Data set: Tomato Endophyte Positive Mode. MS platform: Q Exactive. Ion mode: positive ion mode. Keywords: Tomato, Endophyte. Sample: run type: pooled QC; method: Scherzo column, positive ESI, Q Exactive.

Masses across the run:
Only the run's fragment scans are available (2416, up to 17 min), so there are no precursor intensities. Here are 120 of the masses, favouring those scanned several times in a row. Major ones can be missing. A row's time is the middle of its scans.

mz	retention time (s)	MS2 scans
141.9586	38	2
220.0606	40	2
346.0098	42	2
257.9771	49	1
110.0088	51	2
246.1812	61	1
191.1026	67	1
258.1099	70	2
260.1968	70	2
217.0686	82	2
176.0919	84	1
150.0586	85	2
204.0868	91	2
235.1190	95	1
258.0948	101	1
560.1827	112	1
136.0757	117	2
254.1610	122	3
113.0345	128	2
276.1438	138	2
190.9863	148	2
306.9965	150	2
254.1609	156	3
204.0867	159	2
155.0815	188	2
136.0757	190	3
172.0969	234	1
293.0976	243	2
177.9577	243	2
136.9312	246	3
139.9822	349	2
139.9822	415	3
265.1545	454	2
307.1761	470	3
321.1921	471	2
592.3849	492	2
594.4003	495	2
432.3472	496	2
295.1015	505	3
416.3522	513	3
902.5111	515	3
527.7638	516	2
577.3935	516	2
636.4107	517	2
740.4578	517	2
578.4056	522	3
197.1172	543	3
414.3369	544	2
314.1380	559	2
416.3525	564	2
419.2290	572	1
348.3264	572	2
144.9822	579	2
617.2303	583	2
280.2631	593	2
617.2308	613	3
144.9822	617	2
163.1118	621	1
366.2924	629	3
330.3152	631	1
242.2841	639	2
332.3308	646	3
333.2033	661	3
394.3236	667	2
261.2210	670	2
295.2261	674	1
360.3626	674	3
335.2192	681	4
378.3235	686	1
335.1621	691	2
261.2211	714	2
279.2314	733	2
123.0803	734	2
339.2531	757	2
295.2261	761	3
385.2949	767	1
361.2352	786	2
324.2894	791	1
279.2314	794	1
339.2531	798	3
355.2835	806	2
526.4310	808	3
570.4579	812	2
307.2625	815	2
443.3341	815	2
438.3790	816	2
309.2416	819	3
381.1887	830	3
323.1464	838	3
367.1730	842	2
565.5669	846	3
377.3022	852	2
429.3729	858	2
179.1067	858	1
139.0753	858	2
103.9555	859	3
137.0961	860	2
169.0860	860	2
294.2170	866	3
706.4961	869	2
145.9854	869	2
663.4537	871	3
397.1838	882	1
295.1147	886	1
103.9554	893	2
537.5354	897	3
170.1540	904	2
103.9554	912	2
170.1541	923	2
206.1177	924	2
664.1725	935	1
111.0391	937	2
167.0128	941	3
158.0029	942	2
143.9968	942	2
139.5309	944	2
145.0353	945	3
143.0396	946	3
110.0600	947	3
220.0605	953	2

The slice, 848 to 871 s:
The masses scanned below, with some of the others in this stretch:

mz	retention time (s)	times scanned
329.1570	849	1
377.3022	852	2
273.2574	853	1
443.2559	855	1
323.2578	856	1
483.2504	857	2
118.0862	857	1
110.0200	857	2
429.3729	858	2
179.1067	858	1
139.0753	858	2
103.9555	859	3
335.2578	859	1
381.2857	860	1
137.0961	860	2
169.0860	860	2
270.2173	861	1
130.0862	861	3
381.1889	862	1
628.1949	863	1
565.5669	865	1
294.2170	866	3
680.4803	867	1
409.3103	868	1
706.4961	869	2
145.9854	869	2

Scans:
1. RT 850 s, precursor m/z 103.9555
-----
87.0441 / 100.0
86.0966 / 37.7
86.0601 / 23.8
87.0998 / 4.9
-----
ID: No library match. No confident formula.

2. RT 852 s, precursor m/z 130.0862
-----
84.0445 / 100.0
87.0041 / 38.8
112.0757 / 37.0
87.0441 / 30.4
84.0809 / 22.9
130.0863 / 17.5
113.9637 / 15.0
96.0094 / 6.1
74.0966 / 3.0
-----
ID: Likely formula C6H11NO2 ([M+H]+, ion C6H12NO2+). (p = 0.86).
Peak assignments: 130.0863 = C6H12NO2+ precursor | 112.0757 = C6H10NO+ | 87.0441 = C4H7O2+ | 84.0809 = C5H10N+ | 84.0445 = C4H6NO+

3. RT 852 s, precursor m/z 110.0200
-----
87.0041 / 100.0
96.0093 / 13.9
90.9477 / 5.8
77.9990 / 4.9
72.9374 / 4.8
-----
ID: Likely inorganic or metal-containing ion. (p = 0.92)

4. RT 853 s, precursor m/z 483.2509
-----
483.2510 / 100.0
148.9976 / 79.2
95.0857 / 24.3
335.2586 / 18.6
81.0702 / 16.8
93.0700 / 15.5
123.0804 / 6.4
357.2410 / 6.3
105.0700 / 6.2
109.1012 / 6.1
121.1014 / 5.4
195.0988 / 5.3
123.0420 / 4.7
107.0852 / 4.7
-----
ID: Tentative composition C23H41NaO7P+. (p = 0.58).
Peak assignments: 483.2510 = C23H41NaO7P+ precursor | 335.2586 = C21H35O3+ | 195.0988 = C9H16NaO3+ | 148.9976 = C2H7NaO4P+ | 123.0804 = C8H11O+ | 123.0420 = C5H8NaO2+ | 121.1014 = C9H13+ | 109.1012 = C8H13+ | 107.0852 = C8H11+ | 105.0700 = C8H9+ | 95.0857 = C7H11+ | 93.0700 = C7H9+ | 81.0702 = C6H9+
Ranked candidates for C23H41O7P [M+Na]+: CCC=CCC=CCC=CCCCCCCCC(=O)OCC(O)COP(=O)(O)OCC 47% | none of these 53%

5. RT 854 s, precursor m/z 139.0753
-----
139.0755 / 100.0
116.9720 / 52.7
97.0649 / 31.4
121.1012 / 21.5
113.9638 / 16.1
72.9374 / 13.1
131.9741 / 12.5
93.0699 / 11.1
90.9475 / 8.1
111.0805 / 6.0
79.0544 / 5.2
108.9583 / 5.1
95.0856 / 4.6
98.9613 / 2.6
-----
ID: Composition C8H11O2+; not identified further.

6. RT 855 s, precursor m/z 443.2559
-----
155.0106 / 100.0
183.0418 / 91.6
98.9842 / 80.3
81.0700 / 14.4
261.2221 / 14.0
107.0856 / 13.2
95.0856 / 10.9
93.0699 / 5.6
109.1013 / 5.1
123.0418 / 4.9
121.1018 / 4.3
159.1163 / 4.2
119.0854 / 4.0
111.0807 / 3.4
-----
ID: Tentative composition C23H40O6P+. Another ion of the same compound would help confirm this. (p = 0.66).
Peak assignments: 261.2221 = C18H29O+ | 183.0418 = C5H12O5P+ | 159.1163 = C12H15+ | 155.0106 = C3H8O5P+ | 121.1018 = C9H13+ | 119.0854 = C9H11+ | 109.1013 = C8H13+ | 107.0856 = C8H11+ | 98.9842 = H4O4P+ | 95.0856 = C7H11+ | 93.0699 = C7H9+ | 81.0700 = C6H9+

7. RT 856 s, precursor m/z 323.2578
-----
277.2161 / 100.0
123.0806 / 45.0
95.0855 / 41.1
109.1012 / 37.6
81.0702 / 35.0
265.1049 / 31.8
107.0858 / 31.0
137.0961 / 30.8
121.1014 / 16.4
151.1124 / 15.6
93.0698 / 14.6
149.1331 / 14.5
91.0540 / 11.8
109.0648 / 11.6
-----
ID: Likely formula C20H34O3 ([M+H]+, ion C20H35O3+). (p = 0.82).
Peak assignments: 277.2161 = C18H29O2+ | 151.1124 = C10H15O+ | 149.1331 = C11H17+ | 137.0961 = C9H13O+ | 123.0806 = C8H11O+ | 121.1014 = C9H13+ | 109.1012 = C8H13+ | 109.0648 = C7H9O+ | 107.0858 = C8H11+ | 95.0855 = C7H11+ | 93.0698 = C7H9+ | 91.0540 = C7H7+ | 81.0702 = C6H9+

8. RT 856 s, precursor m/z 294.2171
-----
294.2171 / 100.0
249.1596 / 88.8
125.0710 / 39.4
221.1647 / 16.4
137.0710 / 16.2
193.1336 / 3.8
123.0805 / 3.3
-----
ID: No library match. Tentative formulas, best first: C16H28N3O2+ 0.84. If C16H28N3O2+: assigned ions: 249.1596 C14H21N2O2+, 221.1647 C13H21N2O+, 193.1336 C11H17N2O+, 137.0710 C7H9N2O+, 125.0710 C6H9N2O+. Mass differences fit C2H7N to 249.1596.

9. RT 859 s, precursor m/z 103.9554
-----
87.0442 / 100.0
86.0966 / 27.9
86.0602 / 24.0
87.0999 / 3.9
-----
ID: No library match. No confident formula.

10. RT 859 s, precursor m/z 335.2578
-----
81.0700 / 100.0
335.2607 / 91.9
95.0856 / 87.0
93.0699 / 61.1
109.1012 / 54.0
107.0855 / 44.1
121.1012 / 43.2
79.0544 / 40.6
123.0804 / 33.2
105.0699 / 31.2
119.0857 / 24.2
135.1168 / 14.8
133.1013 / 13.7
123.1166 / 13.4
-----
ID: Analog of *OCC1CO1 with * = one 20:4 acyl chain; mass difference -26.0157, -C2H2. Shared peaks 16, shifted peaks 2. So [M+H]+ of C21H34O3. Suggests C2H2 fewer. The scaffold is a hypothesis.
Peak assignments: 335.2607 = C21H35O3+ precursor | 135.1168 = C10H15+ | 133.1013 = C10H13+ | 123.0804 = C8H11O+ | 121.1012 = C9H13+ | 119.0857 = C9H11+ | 109.1012 = C8H13+ | 107.0855 = C8H11+ | 105.0699 = C8H9+ | 95.0856 = C7H11+ | 93.0699 = C7H9+ | 81.0700 = C6H9+ | 79.0544 = C6H7+

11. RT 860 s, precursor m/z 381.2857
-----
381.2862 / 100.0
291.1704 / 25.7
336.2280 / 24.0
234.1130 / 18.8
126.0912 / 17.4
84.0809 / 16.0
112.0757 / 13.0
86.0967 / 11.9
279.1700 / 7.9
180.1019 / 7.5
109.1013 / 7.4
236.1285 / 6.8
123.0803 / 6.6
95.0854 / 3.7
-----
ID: Tentative composition C20H37N4O3+. This scan alone may not settle the call. (p = 0.69).
Peak assignments: 381.2862 = C20H37N4O3+ precursor | 336.2280 = C18H30N3O3+ | 279.1700 = C15H23N2O3+ | 236.1285 = C13H18NO3+ | 180.1019 = C10H14NO2+ | 126.0912 = C7H12NO+ | 123.0803 = C8H11O+ | 112.0757 = C6H10NO+ | 109.1013 = C8H13+ | 95.0854 = C7H11+ | 86.0967 = C5H12N+ | 84.0809 = C5H10N+
Ranked candidates for C20H36N4O3 [M+H]+: CCCCN1C(=O)C(CC(=O)NCCCN(C)C)CC(C(=O)N(C)C)=C1C 37% | none of these 63%

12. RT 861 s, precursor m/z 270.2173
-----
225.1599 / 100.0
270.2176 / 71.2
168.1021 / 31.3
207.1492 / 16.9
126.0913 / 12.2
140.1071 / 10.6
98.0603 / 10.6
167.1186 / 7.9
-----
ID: Likely formula C14H27N3O2 ([M+H]+, ion C14H28N3O2+). (p = 0.90).
Peak assignments: 270.2176 = C14H28N3O2+ precursor | 225.1599 = C12H21N2O2+ | 207.1492 = C12H19N2O+ | 168.1021 = C9H14NO2+ | 167.1186 = C9H15N2O+ | 140.1071 = C8H14NO+ | 126.0913 = C7H12NO+ | 98.0603 = C5H8NO+

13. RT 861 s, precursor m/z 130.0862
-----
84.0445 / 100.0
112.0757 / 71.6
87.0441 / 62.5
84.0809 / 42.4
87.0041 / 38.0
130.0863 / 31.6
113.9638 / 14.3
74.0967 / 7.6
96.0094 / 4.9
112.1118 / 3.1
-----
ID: Likely formula C6H11NO2 ([M+H]+, ion C6H12NO2+). (p = 0.86).
Peak assignments: 130.0863 = C6H12NO2+ precursor | 112.0757 = C6H10NO+ | 87.0441 = C4H7O2+ | 84.0809 = C5H10N+ | 84.0445 = C4H6NO+ | 74.0967 = C4H12N+

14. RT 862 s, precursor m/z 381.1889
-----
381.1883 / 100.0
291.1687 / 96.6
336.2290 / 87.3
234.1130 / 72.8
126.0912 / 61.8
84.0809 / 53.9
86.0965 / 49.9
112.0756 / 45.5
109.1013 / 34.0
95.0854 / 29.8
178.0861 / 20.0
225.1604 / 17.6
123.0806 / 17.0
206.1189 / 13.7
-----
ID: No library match. No confident formula. Small ions: 109.1013 C8H13+, 95.0854 C7H11+, 86.0965 C5H12N+, 84.0809 C5H10N+. Often a marker: 86.0965 (leucine or isoleucine immonium), 84.0809 (lysine or pipecolate immonium); isomers are possible.

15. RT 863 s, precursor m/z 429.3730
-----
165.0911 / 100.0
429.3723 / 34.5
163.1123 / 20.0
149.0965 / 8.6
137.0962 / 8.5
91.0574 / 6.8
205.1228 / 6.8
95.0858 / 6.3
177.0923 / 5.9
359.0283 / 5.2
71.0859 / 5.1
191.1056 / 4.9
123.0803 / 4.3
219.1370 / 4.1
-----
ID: Composition C29H49O2+; not identified further. (p = 0.98). Class: Prenol lipids.
Peak assignments: 429.3723 = C29H49O2+ precursor | 219.1370 = C14H19O2+ | 205.1228 = C13H17O2+ | 191.1056 = C12H15O2+ | 165.0911 = C10H13O2+ | 163.1123 = C11H15O+ | 149.0965 = C10H13O+ | 137.0962 = C9H13O+ | 123.0803 = C8H11O+ | 95.0858 = C7H11+ | 71.0859 = C5H11+

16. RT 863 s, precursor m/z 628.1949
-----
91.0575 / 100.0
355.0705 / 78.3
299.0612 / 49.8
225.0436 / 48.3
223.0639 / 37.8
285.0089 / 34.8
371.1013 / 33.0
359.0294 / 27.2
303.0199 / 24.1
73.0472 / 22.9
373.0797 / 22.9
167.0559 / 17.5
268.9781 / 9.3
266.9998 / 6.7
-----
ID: Likely siloxane background ion. (p = 0.95)

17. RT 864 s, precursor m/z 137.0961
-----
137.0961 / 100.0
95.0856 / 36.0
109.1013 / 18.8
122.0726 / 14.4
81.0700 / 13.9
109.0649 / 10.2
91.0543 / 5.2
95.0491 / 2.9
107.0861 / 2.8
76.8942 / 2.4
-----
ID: Composition C9H13O+; not identified further. (p = 1.00).
Peak assignments: 137.0961 = C9H13O+ precursor | 122.0726 = C8H10O+• | 109.1013 = C8H13+ | 109.0649 = C7H9O+ | 107.0861 = C8H11+ | 95.0856 = C7H11+ | 95.0491 = C6H7O+ | 91.0543 = C7H7+ | 81.0700 = C6H9+

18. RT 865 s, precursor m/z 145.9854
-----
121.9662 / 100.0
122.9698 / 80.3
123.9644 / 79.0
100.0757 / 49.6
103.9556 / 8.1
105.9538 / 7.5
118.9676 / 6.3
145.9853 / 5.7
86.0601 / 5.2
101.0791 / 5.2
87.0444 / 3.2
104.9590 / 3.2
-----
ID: Likely inorganic or metal-containing ion. (p = 0.80)

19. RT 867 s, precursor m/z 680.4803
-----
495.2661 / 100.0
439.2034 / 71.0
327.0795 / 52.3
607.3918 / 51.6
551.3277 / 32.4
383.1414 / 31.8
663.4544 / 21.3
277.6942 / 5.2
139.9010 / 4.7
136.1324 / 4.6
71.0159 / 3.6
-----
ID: Likely Tris(2,4-di-tert-butylphenyl)phosphate, CC(C)(C)c1ccc(OP(=O)(Oc2ccc(C(C)(C)C)cc2C(C)(C)C)Oc2ccc(C(C)(C)C)cc2C(C)(C)C)c(C(C)(C)C)c1 (C42H63O4P, [M+NH4]+). (p = 0.83).
Peak assignments: 663.4544 = C42H64O4P+ | 607.3918 = C38H56O4P+ | 551.3277 = C34H48O4P+ | 495.2661 = C30H40O4P+ | 439.2034 = C26H32O4P+ | 383.1414 = C22H24O4P+
Ranked candidates for C42H63O4P [M+NH4]+: Tris(2,4-di-tert-butylphenyl)phosphate, CC(C)(C)c1ccc(OP(=O)(Oc2ccc(C(C)(C)C)cc2C(C)(C)C)Oc2ccc(C(C)(C)C)cc2C(C)(C)C)c(C(C)(C)C)c1 83% | none of these 17%

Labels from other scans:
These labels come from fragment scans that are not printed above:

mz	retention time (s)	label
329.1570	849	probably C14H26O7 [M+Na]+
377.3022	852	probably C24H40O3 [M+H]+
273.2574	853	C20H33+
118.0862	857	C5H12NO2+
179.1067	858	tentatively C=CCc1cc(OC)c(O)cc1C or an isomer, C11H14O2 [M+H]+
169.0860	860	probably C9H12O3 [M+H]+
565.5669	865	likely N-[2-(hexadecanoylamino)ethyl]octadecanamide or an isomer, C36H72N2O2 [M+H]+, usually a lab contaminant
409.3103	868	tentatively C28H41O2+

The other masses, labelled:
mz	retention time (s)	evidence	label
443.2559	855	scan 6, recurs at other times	tentatively C23H40O6P+ (perhaps background, or a peak's tail)
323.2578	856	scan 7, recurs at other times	probably C20H34O3 [M+H]+ (perhaps background, or a peak's tail)
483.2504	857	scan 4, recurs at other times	tentatively C23H41NaO7P+ (perhaps background, or a peak's tail)
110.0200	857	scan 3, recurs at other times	probably an inorganic or metal-containing ion (perhaps background, or a peak's tail)
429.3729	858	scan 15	C29H49O2+
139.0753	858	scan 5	probably C8H11O2+
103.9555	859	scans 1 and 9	unassigned
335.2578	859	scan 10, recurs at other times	probably C21H34O3 [M+H]+ (perhaps background, or a peak's tail)
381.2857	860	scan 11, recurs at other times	tentatively C20H37N4O3+ (perhaps background, or a peak's tail)
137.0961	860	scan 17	C9H13O+
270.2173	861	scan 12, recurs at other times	probably C14H27N3O2 [M+H]+ (perhaps background, or a peak's tail)
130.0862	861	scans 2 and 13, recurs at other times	probably C6H11NO2 [M+H]+ (perhaps background, or a peak's tail)
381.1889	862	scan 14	unassigned
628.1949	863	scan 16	probably a siloxane background ion
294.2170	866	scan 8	unassigned
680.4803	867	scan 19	likely Tris(2,4-di-tert-butylphenyl)phosphate, C42H63O4P [M+NH4]+, usually a lab contaminant
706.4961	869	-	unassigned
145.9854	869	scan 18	probably an inorganic or metal-containing ion